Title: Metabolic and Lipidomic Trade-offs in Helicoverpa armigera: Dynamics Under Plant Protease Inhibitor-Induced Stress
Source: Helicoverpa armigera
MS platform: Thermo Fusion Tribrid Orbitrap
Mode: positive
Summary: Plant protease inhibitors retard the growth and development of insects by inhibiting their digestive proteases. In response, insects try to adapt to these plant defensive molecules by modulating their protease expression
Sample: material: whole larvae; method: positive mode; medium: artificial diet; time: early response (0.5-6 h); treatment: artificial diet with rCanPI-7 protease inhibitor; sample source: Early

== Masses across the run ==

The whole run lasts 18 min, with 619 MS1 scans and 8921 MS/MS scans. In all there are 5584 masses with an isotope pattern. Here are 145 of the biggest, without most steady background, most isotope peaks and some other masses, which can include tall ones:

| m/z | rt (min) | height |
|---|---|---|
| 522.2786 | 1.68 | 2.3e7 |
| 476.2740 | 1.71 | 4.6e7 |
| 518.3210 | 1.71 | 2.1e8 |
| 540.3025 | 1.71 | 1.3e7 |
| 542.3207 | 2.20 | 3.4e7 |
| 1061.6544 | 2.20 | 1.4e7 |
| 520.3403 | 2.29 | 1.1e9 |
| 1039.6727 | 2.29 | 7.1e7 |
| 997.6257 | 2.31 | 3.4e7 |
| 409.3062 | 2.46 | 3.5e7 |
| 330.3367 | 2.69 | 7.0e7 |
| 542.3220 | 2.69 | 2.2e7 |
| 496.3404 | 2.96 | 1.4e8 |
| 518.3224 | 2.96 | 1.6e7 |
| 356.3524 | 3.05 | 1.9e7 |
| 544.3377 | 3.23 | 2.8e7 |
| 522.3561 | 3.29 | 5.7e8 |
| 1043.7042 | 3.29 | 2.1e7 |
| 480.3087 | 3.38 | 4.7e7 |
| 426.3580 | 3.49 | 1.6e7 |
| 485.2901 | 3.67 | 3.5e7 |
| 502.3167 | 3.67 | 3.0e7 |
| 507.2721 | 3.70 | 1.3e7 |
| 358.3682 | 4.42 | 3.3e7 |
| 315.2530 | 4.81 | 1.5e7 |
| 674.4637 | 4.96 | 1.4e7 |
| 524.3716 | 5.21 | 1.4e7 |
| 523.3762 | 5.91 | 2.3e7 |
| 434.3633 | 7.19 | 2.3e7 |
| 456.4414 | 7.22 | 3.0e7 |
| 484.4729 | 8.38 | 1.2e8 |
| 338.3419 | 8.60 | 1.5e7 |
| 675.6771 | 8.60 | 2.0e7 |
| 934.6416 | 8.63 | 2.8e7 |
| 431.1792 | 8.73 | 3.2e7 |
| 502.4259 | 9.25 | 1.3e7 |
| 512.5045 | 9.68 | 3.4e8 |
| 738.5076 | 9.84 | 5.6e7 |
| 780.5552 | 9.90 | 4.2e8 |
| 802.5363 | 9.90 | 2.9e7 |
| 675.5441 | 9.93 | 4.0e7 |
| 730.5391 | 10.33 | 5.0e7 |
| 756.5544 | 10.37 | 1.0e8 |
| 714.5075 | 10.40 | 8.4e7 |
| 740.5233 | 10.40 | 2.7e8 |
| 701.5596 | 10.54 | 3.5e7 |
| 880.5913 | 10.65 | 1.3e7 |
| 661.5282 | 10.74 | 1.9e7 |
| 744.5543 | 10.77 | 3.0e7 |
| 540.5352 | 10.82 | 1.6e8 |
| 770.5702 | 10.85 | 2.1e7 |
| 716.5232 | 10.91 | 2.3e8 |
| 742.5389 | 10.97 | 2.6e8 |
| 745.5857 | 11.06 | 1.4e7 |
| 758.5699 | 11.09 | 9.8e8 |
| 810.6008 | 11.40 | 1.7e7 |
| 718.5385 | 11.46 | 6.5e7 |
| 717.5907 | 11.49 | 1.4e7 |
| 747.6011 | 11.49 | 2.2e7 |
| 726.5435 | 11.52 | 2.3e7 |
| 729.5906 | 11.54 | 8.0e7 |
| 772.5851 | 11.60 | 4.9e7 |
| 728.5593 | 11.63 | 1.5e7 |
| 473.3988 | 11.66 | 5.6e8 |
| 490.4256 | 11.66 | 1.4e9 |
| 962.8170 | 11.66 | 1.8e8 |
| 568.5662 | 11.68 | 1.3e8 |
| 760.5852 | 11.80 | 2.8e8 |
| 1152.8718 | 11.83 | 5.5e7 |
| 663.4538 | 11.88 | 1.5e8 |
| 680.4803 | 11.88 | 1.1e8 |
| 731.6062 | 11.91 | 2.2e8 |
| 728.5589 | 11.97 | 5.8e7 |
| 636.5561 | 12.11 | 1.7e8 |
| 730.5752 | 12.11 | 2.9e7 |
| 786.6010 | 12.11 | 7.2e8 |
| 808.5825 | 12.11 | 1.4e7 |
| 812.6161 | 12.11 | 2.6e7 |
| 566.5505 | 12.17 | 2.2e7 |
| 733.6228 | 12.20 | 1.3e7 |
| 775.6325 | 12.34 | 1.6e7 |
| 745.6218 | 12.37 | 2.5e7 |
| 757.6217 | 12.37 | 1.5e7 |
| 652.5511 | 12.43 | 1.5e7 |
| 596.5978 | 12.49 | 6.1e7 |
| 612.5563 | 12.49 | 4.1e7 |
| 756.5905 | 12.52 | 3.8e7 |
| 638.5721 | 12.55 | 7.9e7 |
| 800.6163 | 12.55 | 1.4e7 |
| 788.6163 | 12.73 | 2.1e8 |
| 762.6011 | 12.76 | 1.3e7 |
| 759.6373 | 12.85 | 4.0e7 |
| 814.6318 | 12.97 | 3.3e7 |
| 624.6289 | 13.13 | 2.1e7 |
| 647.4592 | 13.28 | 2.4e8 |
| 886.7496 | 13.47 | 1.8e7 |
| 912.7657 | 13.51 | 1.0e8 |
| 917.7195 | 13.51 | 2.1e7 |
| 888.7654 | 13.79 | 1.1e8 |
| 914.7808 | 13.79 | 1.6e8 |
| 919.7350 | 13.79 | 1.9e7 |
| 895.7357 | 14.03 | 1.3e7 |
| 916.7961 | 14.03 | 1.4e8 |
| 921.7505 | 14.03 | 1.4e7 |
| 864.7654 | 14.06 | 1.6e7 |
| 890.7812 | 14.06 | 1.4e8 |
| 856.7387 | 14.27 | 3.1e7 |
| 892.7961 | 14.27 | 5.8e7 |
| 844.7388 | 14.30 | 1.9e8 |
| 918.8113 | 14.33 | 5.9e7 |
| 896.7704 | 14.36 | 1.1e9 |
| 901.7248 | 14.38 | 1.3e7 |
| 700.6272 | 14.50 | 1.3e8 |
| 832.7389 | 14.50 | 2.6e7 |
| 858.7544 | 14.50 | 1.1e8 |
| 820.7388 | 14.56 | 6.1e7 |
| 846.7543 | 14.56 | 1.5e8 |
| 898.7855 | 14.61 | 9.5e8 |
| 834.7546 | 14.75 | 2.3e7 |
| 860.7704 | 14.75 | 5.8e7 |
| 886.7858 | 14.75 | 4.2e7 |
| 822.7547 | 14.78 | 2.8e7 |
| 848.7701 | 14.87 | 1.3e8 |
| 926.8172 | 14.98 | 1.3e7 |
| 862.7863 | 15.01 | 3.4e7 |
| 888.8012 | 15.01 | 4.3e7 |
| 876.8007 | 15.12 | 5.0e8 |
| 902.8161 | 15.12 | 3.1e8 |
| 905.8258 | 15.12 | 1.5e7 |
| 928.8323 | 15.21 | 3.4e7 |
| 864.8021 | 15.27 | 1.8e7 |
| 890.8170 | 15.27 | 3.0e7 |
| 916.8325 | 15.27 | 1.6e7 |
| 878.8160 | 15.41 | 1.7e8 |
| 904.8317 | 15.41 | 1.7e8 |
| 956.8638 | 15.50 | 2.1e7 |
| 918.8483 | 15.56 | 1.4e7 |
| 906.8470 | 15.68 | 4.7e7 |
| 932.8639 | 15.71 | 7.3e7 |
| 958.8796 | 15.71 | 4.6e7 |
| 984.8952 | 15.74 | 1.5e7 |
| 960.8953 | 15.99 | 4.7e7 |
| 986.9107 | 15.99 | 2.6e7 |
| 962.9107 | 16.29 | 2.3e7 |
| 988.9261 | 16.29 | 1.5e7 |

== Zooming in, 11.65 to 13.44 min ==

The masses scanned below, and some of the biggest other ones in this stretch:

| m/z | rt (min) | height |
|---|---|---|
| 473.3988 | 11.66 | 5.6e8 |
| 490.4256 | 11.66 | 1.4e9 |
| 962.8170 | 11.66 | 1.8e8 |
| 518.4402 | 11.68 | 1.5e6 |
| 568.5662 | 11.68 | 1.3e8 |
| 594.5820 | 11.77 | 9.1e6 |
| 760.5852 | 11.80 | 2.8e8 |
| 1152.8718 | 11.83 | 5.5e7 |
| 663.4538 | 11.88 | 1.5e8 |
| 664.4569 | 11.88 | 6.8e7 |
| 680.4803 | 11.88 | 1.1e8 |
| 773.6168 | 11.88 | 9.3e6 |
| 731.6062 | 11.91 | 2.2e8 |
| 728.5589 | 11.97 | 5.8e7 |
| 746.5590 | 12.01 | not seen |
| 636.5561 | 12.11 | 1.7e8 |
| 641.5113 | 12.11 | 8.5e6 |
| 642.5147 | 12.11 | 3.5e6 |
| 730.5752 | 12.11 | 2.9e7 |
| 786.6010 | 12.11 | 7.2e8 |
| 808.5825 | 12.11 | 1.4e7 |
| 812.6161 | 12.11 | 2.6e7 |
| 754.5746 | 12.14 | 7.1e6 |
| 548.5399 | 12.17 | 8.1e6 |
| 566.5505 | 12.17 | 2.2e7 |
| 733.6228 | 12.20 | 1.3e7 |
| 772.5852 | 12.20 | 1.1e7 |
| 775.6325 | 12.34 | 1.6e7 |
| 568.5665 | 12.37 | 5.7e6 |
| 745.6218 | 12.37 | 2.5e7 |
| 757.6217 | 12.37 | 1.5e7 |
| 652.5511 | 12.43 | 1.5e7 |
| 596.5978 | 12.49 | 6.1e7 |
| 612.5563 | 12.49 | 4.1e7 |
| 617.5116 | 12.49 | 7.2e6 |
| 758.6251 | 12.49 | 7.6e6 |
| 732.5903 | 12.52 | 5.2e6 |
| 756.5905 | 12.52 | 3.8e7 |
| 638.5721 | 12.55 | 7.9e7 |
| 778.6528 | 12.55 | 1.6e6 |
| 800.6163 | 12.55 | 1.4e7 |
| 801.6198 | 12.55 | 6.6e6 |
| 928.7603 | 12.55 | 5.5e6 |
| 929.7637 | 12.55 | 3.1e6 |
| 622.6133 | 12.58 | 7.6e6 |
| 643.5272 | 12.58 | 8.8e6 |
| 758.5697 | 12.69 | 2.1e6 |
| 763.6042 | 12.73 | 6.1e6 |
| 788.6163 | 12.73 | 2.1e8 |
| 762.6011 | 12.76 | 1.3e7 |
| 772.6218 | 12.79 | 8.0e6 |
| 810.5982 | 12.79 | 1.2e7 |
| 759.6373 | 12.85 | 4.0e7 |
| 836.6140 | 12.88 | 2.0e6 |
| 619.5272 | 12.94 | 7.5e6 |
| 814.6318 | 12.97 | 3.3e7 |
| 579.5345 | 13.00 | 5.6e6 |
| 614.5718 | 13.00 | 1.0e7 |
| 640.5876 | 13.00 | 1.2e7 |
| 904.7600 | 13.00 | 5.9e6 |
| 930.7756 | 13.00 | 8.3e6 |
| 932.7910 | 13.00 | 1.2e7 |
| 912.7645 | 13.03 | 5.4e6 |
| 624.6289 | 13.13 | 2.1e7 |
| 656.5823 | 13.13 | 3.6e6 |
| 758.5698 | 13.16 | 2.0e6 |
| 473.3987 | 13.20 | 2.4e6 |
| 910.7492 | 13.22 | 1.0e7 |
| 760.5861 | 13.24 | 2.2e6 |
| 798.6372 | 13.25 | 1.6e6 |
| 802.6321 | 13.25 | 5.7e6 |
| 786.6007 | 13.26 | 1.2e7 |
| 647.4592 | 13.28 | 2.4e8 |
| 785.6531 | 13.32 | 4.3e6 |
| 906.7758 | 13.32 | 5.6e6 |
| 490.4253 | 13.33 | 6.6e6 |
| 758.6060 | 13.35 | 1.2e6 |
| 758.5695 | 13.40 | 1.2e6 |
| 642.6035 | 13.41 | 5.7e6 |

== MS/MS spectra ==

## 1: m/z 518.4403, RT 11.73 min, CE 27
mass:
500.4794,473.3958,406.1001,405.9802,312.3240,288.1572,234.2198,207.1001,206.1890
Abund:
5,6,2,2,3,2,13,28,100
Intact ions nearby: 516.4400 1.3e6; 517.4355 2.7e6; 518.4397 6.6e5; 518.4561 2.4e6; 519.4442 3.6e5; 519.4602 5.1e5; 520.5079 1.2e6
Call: Tentative formulas, best first: C29H60NO6+ 0.56. If right, neutral C29H56O6, [M+NH4]+. If C29H60NO6+: peaks explained: 234.2198 C16H28N+, 207.1001 C12H15O3+, 206.1890 C14H24N+. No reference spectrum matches. The spectrum may be mixed.

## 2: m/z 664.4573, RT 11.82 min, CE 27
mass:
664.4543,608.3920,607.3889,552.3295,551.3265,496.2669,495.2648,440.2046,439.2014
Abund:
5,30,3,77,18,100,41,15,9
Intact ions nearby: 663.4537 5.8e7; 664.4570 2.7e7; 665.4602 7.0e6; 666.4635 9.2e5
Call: Ion formula C42H64O4P+; adduct and structure open. What was isolated is the M+1 isotope of that ion.

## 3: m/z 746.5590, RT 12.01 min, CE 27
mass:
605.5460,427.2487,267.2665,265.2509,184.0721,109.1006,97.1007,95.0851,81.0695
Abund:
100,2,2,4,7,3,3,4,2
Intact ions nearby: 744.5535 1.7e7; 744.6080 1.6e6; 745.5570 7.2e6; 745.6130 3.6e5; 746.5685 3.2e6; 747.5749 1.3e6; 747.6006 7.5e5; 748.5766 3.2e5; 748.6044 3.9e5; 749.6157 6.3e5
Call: Tentative formulas, best first: C44H76NO8+ 0.15. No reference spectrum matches.

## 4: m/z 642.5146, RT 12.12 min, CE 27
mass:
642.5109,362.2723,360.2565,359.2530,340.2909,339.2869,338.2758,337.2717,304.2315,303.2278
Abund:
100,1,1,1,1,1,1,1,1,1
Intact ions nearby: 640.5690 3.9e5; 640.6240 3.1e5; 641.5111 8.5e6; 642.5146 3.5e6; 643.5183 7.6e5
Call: Ion formula C39H70NaO5+; adduct and structure open. What was isolated is the M+1 isotope of that ion.

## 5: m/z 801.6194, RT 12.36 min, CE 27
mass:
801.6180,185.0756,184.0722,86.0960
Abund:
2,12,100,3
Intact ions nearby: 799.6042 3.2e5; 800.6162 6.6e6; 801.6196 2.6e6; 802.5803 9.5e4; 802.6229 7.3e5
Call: Best ion formula, uncertain: C45H87NO8P+.

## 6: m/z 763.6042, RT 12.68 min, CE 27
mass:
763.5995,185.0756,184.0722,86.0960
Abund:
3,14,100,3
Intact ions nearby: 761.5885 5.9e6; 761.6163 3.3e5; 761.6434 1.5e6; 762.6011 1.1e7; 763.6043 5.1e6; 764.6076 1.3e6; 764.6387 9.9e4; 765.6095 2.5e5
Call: Lipid PC 34:0 (C42H84NO8P, [M+H]+); chains and positions are not fixed. What was isolated is the M+1 isotope of that ion.

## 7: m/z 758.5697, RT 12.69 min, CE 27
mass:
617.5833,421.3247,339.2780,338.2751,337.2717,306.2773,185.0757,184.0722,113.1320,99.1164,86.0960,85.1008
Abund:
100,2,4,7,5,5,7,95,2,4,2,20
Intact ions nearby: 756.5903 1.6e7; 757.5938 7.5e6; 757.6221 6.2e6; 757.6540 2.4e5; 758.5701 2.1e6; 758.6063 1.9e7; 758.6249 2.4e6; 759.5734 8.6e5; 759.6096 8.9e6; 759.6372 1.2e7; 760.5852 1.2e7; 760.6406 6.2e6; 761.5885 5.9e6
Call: Ion C42H81NO8P+, likely [M+H]+ of C42H80NO8P; structure open. Class: Glycerophospholipids. The spectrum may be mixed.
Peaks:
  85.1008 = C6H13+
  184.0722 = C5H15NO4P+
  306.2773 = C20H36NO+
  337.2717 = C21H37O3+
  617.5833 = C41H77O3+ loss of CH4NO5P

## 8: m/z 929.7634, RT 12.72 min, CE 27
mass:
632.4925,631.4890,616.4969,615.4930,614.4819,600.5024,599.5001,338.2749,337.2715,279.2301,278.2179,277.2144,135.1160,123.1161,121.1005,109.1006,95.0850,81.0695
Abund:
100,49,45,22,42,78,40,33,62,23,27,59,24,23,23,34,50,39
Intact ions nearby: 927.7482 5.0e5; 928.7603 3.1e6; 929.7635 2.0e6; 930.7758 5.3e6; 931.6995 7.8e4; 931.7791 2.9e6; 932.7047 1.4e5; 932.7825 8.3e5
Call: Ion formula C57H102NO8+; adduct and structure open. What was isolated is the M+1 isotope of that ion.

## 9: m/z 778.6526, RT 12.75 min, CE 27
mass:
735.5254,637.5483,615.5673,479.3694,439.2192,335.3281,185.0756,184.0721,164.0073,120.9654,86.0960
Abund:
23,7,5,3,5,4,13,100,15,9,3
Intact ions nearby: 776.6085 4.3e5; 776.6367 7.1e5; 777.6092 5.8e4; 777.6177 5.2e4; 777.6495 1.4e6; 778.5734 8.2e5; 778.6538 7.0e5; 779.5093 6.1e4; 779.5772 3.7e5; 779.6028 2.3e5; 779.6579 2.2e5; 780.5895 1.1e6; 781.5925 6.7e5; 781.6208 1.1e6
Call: Tentatively the lipid PC O-35:1 (C43H86NO7P, [M+NH4]+). What was isolated is the M+1 isotope of that ion. The spectrum may be mixed.

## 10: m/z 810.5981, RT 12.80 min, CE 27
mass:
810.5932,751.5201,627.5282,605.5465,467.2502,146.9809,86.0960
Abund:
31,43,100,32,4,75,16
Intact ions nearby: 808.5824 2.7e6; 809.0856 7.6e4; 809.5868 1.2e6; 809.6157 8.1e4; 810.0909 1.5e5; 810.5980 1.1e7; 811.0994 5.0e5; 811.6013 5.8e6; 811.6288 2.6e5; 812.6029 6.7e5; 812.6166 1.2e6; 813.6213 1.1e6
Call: Lipid PC 36:1 (C44H86NO8P, [M+Na]+); chains and positions are not fixed. Another ion of the same compound would help confirm this.
Peaks:
  86.0960 = C5H12N+
  146.9809 = C2H5NaO4P+
  467.2502 = C23H41NaO6P+
  627.5282 = C39H72NaO4+ loss of C5H14NO4P
  751.5201 = C41H77NaO8P+ loss of C3H9N
  810.5932 = precursor

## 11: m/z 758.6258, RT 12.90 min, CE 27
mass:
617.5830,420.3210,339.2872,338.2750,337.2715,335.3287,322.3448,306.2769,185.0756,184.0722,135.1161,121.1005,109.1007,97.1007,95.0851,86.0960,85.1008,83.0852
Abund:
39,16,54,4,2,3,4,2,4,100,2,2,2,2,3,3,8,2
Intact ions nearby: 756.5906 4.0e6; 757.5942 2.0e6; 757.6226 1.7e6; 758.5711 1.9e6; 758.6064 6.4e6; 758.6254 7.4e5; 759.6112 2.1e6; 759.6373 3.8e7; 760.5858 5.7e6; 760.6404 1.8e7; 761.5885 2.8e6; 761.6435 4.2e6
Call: Lipid SM 38:2;O2 (C43H85N2O6P, [M+H]+); chains and positions are not fixed. What was isolated is the M+1 isotope of that ion. The spectrum may be mixed.

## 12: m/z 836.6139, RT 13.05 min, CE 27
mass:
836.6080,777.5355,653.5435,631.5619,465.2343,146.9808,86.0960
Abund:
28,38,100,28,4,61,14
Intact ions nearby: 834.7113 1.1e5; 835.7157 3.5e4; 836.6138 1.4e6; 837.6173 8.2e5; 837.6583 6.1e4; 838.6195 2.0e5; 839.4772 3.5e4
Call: Likely the lipid PC 38:2 (C46H88NO8P, [M+Na]+). Another ion of the same compound would help confirm this.
Peaks:
  86.0960 = C5H12N+
  146.9808 = C2H5NaO4P+
  777.5355 = C43H79NaO8P+ loss of C3H9N
  836.6080 = precursor

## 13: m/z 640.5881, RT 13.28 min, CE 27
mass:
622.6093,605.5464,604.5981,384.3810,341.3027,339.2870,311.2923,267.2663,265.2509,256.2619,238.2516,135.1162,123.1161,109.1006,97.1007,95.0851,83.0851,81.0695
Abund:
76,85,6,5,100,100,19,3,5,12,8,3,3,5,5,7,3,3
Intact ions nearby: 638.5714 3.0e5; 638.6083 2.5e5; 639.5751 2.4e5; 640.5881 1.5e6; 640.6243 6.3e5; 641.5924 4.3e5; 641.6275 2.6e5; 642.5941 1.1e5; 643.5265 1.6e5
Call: Level 3: DG 18:0_18:1 | C39H74O5 | [M+NH4]+.
Peaks:
  95.0851 = C7H11+
  97.1007 = C7H13+
  109.1006 = C8H13+
  238.2516 = C16H32N+
  256.2619 = C16H34NO+
  265.2509 = C18H33O+
  311.2923 = C20H39O2+
  339.2870 = C21H39O3+
  341.3027 = C21H41O3+
  384.3810 = C24H50NO2+
  605.5464 = C39H73O4+ loss of H2O + NH3

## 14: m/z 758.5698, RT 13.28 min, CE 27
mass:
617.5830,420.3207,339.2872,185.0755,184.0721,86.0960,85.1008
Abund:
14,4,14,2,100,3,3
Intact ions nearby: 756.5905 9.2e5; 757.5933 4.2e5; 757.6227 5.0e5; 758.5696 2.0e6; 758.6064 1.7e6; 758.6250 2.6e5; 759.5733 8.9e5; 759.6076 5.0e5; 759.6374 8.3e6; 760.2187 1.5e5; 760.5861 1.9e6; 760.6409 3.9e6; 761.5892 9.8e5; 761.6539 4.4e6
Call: PC 34:2, C42H80NO8P, [M+H]+; phosphatidylcholine by its class-specific fragments.
Peaks:
  184.0721 = C5H15NO4P+
  339.2872 = C21H39O3+
  617.5830 = C41H77O3+ loss of CH4NO5P

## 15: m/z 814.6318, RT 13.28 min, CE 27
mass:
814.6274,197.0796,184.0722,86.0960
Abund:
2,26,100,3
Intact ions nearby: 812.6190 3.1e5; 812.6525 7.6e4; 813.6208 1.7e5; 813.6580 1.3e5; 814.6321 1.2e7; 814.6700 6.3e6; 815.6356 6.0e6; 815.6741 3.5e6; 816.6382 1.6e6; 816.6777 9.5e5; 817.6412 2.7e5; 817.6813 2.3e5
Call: This mass peaks at the same time as that of scan 12, and together they fit one molecule, C46H88NO8P, as [M+Na]+ there and [M+H]+ here. PC 38:2, C46H88NO8P, [M+H]+; phosphatidylcholine by its class-specific fragments.
Peaks:
  184.0722 = C5H15NO4P+
  197.0796 = C10H13O4+
  814.6274 = precursor

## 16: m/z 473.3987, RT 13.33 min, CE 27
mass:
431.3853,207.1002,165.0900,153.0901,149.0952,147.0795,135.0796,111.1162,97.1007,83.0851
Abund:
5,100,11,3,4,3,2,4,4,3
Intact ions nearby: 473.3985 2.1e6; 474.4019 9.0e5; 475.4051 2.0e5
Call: Neutral formula C31H52O3 ([M+H]+); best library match alpha-TOCHOPHERYL ACETATE, SMILES c12c(C)c(C)c(OC(C)=O)c(C)c1CCC(C)(CCCC(C)CCCC(C)CCCC(C)C)O2. The spectrum does not place double bonds or branches.
Peaks:
  83.0851 = C6H11+
  97.1007 = C7H13+
  111.1162 = C8H15+
  147.0795 = C10H11O+
  149.0952 = C10H13O+
  153.0901 = C9H13O2+
  165.0900 = C10H13O2+
  207.1002 = C12H15O3+
  431.3853 = C29H51O2+ loss of C2H2O

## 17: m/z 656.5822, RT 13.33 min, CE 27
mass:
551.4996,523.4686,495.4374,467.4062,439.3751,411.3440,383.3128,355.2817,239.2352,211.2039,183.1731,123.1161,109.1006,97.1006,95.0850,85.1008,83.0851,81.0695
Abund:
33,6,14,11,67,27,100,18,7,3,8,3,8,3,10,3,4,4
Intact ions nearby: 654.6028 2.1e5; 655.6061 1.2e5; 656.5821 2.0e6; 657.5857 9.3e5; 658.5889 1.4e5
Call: [M+NH4]+ of TG 36:0, C39H74O6 (rule-based lipid annotation).
Peaks:
  95.0850 = C7H11+
  109.1006 = C8H13+
  183.1731 = C12H23O+
  239.2352 = C16H31O+
  355.2817 = C21H39O4+
  383.3128 = C23H43O4+
  411.3440 = C25H47O4+
  439.3751 = C27H51O4+
  467.4062 = C29H55O4+ loss of C10H23NO2
  495.4374 = C31H59O4+ loss of C8H19NO2
  523.4686 = C33H63O4+ loss of C6H15NO2
  551.4996 = C35H67O4+ loss of C4H11NO2

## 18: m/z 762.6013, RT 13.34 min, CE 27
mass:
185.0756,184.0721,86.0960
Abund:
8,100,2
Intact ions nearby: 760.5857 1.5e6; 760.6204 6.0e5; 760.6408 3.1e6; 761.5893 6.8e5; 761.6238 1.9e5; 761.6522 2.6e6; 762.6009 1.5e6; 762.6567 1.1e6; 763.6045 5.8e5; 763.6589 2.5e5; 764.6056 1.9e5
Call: Fragments are those of a phosphatidylcholine. Mass fits PC 34:0, C42H84NO8P, as [M+H]+.
Peaks:
  184.0721 = C5H15NO4P+

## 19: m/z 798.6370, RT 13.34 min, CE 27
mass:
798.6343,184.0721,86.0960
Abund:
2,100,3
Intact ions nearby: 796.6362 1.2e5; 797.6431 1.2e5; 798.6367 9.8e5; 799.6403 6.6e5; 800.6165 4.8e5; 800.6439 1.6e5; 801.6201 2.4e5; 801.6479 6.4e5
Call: Ion C46H89NO7P+, likely [M+H]+ of C46H88NO7P; structure open. Class: Glycerophospholipids.
Peaks:
  184.0721 = C5H15NO4P+
  798.6343 = precursor

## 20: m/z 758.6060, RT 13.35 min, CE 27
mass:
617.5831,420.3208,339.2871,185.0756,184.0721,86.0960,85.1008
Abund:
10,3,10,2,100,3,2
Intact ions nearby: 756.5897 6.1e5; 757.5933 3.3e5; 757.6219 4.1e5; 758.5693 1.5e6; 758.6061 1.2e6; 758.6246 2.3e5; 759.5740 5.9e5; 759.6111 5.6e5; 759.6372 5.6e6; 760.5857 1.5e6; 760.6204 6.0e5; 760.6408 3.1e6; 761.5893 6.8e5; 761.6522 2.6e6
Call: Ion formula C43H85NO7P+; adduct and structure open. Class: Glycerophospholipids.
Peaks:
  184.0721 = C5H15NO4P+
  339.2871 = C21H39O3+
  617.5831 = C41H77O3+ loss of C2H8NO4P

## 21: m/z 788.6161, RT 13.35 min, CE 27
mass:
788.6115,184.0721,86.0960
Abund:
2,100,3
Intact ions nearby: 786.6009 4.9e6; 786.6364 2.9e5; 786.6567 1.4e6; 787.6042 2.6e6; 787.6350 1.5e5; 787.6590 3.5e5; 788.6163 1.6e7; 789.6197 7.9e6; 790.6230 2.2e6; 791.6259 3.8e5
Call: This mass peaks at the same time as that of scan 10, and the two masses fit one molecule, C44H86NO8P, as [M+Na]+ there and [M+H]+ here. The ion is then C44H87NO8P+.
Peaks:
  184.0721 = C5H15NO4P+
  788.6115 = precursor

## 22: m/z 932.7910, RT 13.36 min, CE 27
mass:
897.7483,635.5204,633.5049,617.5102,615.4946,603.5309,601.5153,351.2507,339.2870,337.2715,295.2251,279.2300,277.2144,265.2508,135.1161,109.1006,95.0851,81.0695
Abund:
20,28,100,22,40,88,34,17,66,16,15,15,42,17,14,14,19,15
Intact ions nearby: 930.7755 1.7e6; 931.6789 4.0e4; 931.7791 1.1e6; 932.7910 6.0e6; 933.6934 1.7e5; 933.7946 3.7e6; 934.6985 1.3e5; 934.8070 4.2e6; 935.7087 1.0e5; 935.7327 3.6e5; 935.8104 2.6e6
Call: Best ion formula, uncertain: C57H106NO8+.
Peaks:
  81.0695 = C6H9+
  95.0851 = C7H11+
  109.1006 = C8H13+
  135.1161 = C10H15+
  265.2508 = C18H33O+
  277.2144 = C18H29O2+
  279.2300 = C18H31O2+
  295.2251 = C18H31O3+
  337.2715 = C21H37O3+
  339.2870 = C21H39O3+
  351.2507 = C21H35O4+
  601.5153 = C39H69O4+
  603.5309 = C39H71O4+
  615.4946 = C39H67O5+
  617.5102 = C39H69O5+
  633.5049 = C39H69O6+
  635.5204 = C39H71O6+
  897.7483 = C57H101O7+ loss of H2O + NH3

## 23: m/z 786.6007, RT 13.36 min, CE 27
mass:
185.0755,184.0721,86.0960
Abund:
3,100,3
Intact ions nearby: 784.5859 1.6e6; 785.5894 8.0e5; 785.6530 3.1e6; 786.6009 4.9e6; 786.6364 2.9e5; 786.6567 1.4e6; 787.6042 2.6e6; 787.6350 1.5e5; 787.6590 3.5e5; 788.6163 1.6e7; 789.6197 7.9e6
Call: Ion formula C44H85NO8P+; adduct and structure open. Class: Glycerophospholipids.
Peaks:
  184.0721 = C5H15NO4P+

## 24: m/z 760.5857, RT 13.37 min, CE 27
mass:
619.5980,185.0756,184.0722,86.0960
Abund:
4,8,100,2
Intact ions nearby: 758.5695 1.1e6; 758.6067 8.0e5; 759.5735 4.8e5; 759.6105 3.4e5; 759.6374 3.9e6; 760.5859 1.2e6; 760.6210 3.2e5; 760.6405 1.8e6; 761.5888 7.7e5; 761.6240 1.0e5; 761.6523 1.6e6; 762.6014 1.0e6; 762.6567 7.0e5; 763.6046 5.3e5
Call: Ion C42H83NO8P+, likely [M+H]+ of C42H82NO8P; structure open. Class: Glycerophospholipids.
Peaks:
  184.0722 = C5H15NO4P+
  619.5980 = C41H79O3+ loss of CH4NO5P

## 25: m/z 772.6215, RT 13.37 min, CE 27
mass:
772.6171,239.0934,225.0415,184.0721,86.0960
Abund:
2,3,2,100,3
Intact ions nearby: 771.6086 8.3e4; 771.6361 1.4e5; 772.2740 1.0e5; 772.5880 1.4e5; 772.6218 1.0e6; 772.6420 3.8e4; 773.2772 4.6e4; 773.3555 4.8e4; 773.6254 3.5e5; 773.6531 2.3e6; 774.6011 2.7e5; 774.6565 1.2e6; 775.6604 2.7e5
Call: ether phosphatidylcholine; PC O-36:2; C44H86NO7P; [M+H]+.
Peaks:
  184.0721 = C5H15NO4P+
  772.6171 = precursor

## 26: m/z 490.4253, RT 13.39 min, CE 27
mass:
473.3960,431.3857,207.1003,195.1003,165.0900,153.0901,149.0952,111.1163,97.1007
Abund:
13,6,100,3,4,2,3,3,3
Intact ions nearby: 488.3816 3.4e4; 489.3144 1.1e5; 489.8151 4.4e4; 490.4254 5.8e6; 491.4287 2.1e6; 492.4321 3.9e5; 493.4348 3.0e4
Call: Formula C31H52O3, ion [M+NH4]+. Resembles alpha-TOCHOPHERYL ACETATE (CC(=O)Oc1c(C)c(C)c2c(c1C)CCC(C)(CCCC(C)CCCC(C)CCCC(C)C)O2) but not peak for peak; possibly an isomer. Chain isomers are possible. Compound class: Lipids and lipid-like molecules / Prenol lipids.
Peaks:
  97.1007 = C7H13+
  111.1163 = C8H15+
  149.0952 = C10H13O+
  153.0901 = C9H13O2+
  165.0900 = C10H13O2+
  195.1003 = C11H15O3+
  207.1003 = C12H15O3+
  431.3857 = C29H51O2+ loss of C2H5NO

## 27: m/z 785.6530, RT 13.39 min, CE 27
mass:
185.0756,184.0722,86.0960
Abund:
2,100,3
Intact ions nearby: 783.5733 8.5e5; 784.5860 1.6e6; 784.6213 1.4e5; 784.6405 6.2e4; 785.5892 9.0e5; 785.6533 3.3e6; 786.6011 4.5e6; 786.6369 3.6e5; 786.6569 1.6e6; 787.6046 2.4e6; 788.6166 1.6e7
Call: Lipid SM 40:2;O2 (C45H89N2O6P, [M+H]+); chains and positions are not fixed.
Peaks:
  184.0722 = C5H15NO4P+

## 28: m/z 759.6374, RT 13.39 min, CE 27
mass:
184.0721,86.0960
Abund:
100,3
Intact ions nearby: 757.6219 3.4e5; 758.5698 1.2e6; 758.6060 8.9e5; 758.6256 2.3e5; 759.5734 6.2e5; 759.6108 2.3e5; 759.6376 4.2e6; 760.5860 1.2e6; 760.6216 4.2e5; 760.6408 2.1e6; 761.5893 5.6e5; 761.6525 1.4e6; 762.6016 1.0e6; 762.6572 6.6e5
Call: Lipid: SM 38:1;O2 (C43H87N2O6P, [M+H]+).
Peaks:
  184.0721 = C5H15NO4P+

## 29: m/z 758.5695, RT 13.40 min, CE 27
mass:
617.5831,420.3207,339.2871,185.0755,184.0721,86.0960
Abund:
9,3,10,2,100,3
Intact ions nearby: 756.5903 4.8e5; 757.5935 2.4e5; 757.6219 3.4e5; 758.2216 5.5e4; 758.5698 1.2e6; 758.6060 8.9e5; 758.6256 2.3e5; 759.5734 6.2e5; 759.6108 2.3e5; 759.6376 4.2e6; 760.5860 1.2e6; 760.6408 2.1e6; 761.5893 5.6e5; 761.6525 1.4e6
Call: Fragments are those of a phosphatidylcholine. Mass fits PC 34:2, C42H80NO8P, as [M+H]+.
Peaks:
  184.0721 = C5H15NO4P+
  339.2871 = C21H39O3+
  617.5831 = C41H77O3+ loss of CH4NO5P

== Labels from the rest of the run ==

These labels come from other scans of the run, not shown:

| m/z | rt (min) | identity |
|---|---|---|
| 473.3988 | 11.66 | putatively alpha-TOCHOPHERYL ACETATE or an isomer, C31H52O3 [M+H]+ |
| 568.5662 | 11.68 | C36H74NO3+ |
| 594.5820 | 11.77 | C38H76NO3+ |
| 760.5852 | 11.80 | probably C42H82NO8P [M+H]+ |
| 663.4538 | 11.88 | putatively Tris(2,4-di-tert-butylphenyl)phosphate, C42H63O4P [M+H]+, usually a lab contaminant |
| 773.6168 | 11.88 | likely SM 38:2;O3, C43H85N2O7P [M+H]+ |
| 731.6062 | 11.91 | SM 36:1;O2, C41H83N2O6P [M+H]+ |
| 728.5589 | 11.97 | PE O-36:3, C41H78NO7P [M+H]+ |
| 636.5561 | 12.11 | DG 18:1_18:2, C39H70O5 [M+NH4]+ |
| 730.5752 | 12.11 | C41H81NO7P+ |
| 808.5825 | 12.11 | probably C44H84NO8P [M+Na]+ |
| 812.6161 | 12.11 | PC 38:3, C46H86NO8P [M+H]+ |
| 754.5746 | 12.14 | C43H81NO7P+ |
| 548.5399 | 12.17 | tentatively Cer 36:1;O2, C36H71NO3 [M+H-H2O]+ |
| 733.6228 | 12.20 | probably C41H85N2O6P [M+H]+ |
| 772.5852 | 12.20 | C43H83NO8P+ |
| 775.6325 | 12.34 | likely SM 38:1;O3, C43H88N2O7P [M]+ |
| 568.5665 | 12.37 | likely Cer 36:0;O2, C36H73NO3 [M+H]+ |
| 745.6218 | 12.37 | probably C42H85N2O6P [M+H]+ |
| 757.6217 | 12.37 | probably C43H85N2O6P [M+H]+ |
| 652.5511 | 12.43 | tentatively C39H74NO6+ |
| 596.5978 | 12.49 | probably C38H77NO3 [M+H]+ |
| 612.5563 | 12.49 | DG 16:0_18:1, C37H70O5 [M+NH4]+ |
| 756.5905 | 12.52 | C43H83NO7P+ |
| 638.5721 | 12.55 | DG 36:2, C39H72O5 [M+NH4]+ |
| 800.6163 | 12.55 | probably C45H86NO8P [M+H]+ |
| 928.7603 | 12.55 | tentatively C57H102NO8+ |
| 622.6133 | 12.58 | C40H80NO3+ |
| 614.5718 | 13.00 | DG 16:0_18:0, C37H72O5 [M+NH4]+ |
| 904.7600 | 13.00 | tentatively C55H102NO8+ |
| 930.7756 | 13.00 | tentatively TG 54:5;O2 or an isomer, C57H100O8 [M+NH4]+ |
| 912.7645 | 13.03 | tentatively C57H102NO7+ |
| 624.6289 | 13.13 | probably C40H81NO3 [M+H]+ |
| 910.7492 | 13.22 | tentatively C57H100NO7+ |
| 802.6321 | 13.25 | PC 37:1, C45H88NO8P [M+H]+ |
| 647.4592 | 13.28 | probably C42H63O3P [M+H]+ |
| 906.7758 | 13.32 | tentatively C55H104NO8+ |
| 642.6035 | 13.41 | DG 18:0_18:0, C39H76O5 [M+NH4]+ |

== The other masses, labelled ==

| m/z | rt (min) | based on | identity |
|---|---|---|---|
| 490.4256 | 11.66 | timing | probably [M+NH4]+ of the molecule that gives 473.3988 (putatively alpha-TOCHOPHERYL ACETATE or an isomer) |
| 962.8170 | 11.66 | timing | probably [2M+NH4]+ of the molecule that gives 473.3988 (putatively alpha-TOCHOPHERYL ACETATE or an isomer) |
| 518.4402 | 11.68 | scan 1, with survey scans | probably an isotope peak of 516.4401 |
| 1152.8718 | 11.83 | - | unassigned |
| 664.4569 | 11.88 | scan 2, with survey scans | probably an isotope peak of 663.4538 |
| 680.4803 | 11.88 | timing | probably [M+NH4]+ of the molecule that gives 663.4538 (putatively Tris(2,4-di-tert-butylphenyl)phosphate), usually a lab contaminant |
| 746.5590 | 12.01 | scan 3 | unassigned |
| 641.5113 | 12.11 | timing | probably [M+Na]+ of the molecule that gives 636.5561 (DG 18:1_18:2) |
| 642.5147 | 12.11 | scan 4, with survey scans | probably an isotope peak of 641.5113 |
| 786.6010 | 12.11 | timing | probably [M+H]+ of the molecule that gives 808.5825 (C44H84NO8P) |
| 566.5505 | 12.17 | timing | probably [M+H]+ of the molecule that gives 548.5399 (tentatively Cer 36:1;O2) |
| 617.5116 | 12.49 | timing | probably [M+Na]+ of the molecule that gives 612.5563 (DG 16:0_18:1) |
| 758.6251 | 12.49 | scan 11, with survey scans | probably an isotope peak of 757.6217 |
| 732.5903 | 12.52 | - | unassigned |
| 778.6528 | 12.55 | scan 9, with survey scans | probably an isotope peak of 777.6492 |
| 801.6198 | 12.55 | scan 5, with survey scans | probably an isotope peak of 800.6163 |
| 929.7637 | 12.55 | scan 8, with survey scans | probably an isotope peak of 928.7603 |
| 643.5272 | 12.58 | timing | probably [M+Na]+ of the molecule that gives 638.5721 (DG 36:2) |
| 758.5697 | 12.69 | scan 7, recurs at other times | probably C42H80NO8P [M+H]+ (the spectrum may be mixed) (perhaps background, or a peak's tail) |
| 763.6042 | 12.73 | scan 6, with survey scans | probably an isotope peak of 762.6011 |
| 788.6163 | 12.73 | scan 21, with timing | probably [M+H]+ of the molecule that gives 810.5982 (likely PC 36:1) |
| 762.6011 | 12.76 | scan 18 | PC 34:0, C42H84NO8P [M+H]+ |
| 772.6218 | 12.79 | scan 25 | PC O-36:2, C44H86NO7P [M+H]+ |
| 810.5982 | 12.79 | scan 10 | likely PC 36:1, C44H86NO8P [M+Na]+ |
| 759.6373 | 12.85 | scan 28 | SM 38:1;O2, C43H87N2O6P [M+H]+ |
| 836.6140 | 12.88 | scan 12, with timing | probably [M+Na]+ of the molecule that gives 814.6318 (PC 38:2) |
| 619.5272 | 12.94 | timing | probably [M+Na]+ of the molecule that gives 614.5718 (DG 16:0_18:0) |
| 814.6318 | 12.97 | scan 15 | PC 38:2, C46H88NO8P [M+H]+ |
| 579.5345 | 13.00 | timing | probably [M+H-H2O]+ of the molecule that gives 614.5718 (DG 16:0_18:0) |
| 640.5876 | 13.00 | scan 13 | DG 18:0_18:1, C39H74O5 [M+NH4]+ |
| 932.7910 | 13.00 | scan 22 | tentatively C57H106NO8+ |
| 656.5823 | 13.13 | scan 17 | TG 36:0, C39H74O6 [M+NH4]+ |
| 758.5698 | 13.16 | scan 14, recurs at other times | PC 34:2, C42H80NO8P [M+H]+ (perhaps background, or a peak's tail) |
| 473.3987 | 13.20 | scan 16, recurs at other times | putatively alpha-TOCHOPHERYL ACETATE or an isomer, C31H52O3 [M+H]+ (perhaps background, or a peak's tail) |
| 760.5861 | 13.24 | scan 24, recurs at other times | probably C42H82NO8P [M+H]+ (perhaps background, or a peak's tail) |
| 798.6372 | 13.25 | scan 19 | probably C46H88NO7P [M+H]+ |
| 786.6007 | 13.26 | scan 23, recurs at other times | C44H85NO8P+ (perhaps background, or a peak's tail) |
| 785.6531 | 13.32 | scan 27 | SM 40:2;O2, C45H89N2O6P [M+H]+ |
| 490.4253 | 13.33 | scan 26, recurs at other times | tentatively alpha-TOCHOPHERYL ACETATE or an isomer, C31H52O3 [M+NH4]+ (perhaps background, or a peak's tail) |
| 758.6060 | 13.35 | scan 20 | C43H85NO7P+ |
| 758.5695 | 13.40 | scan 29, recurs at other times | PC 34:2, C42H80NO8P [M+H]+ (perhaps background, or a peak's tail) |

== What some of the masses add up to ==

- At 11.66 min, 3 masses probably come from one molecule, putatively alpha-TOCHOPHERYL ACETATE or an isomer (C31H52O3): 473.3988 [M+H]+, 490.4256 [M+NH4]+ and 962.8170 [2M+NH4]+.
- At 11.88 min, 2 masses probably come from one molecule, putatively Tris(2,4-di-tert-butylphenyl)phosphate (C42H63O4P), usually a lab contaminant: 663.4538 [M+H]+ and 680.4803 [M+NH4]+.
- At 12.11 min, 2 masses probably come from one molecule, DG 18:1_18:2 (C39H70O5): 636.5561 [M+NH4]+ and 641.5113 [M+Na]+.
- At 12.11 min, 2 masses probably come from one molecule, C44H84NO8P: 808.5825 [M+Na]+ and 786.6010 [M+H]+.
- At 12.17 min, 2 masses probably come from one molecule, tentatively Cer 36:1;O2 (C36H71NO3): 548.5399 [M+H-H2O]+ and 566.5505 [M+H]+.
- At 12.49 min, 2 masses probably come from one molecule, DG 16:0_18:1 (C37H70O5): 612.5563 [M+NH4]+ and 617.5116 [M+Na]+.
- At 12.55 min, 2 masses probably come from one molecule, DG 36:2 (C39H72O5): 638.5721 [M+NH4]+ and 643.5272 [M+Na]+.
- At 12.79 min, 2 masses probably come from one molecule, likely PC 36:1 (C44H86NO8P): 810.5982 [M+Na]+ and 788.6163 [M+H]+.
- At 12.97 min, 2 masses probably come from one molecule, PC 38:2 (C46H88NO8P): 814.6318 [M+H]+ and 836.6140 [M+Na]+.
- At 13.00 min, 3 masses probably come from one molecule, DG 16:0_18:0 (C37H72O5): 614.5718 [M+NH4]+, 619.5272 [M+Na]+ and 579.5345 [M+H-H2O]+.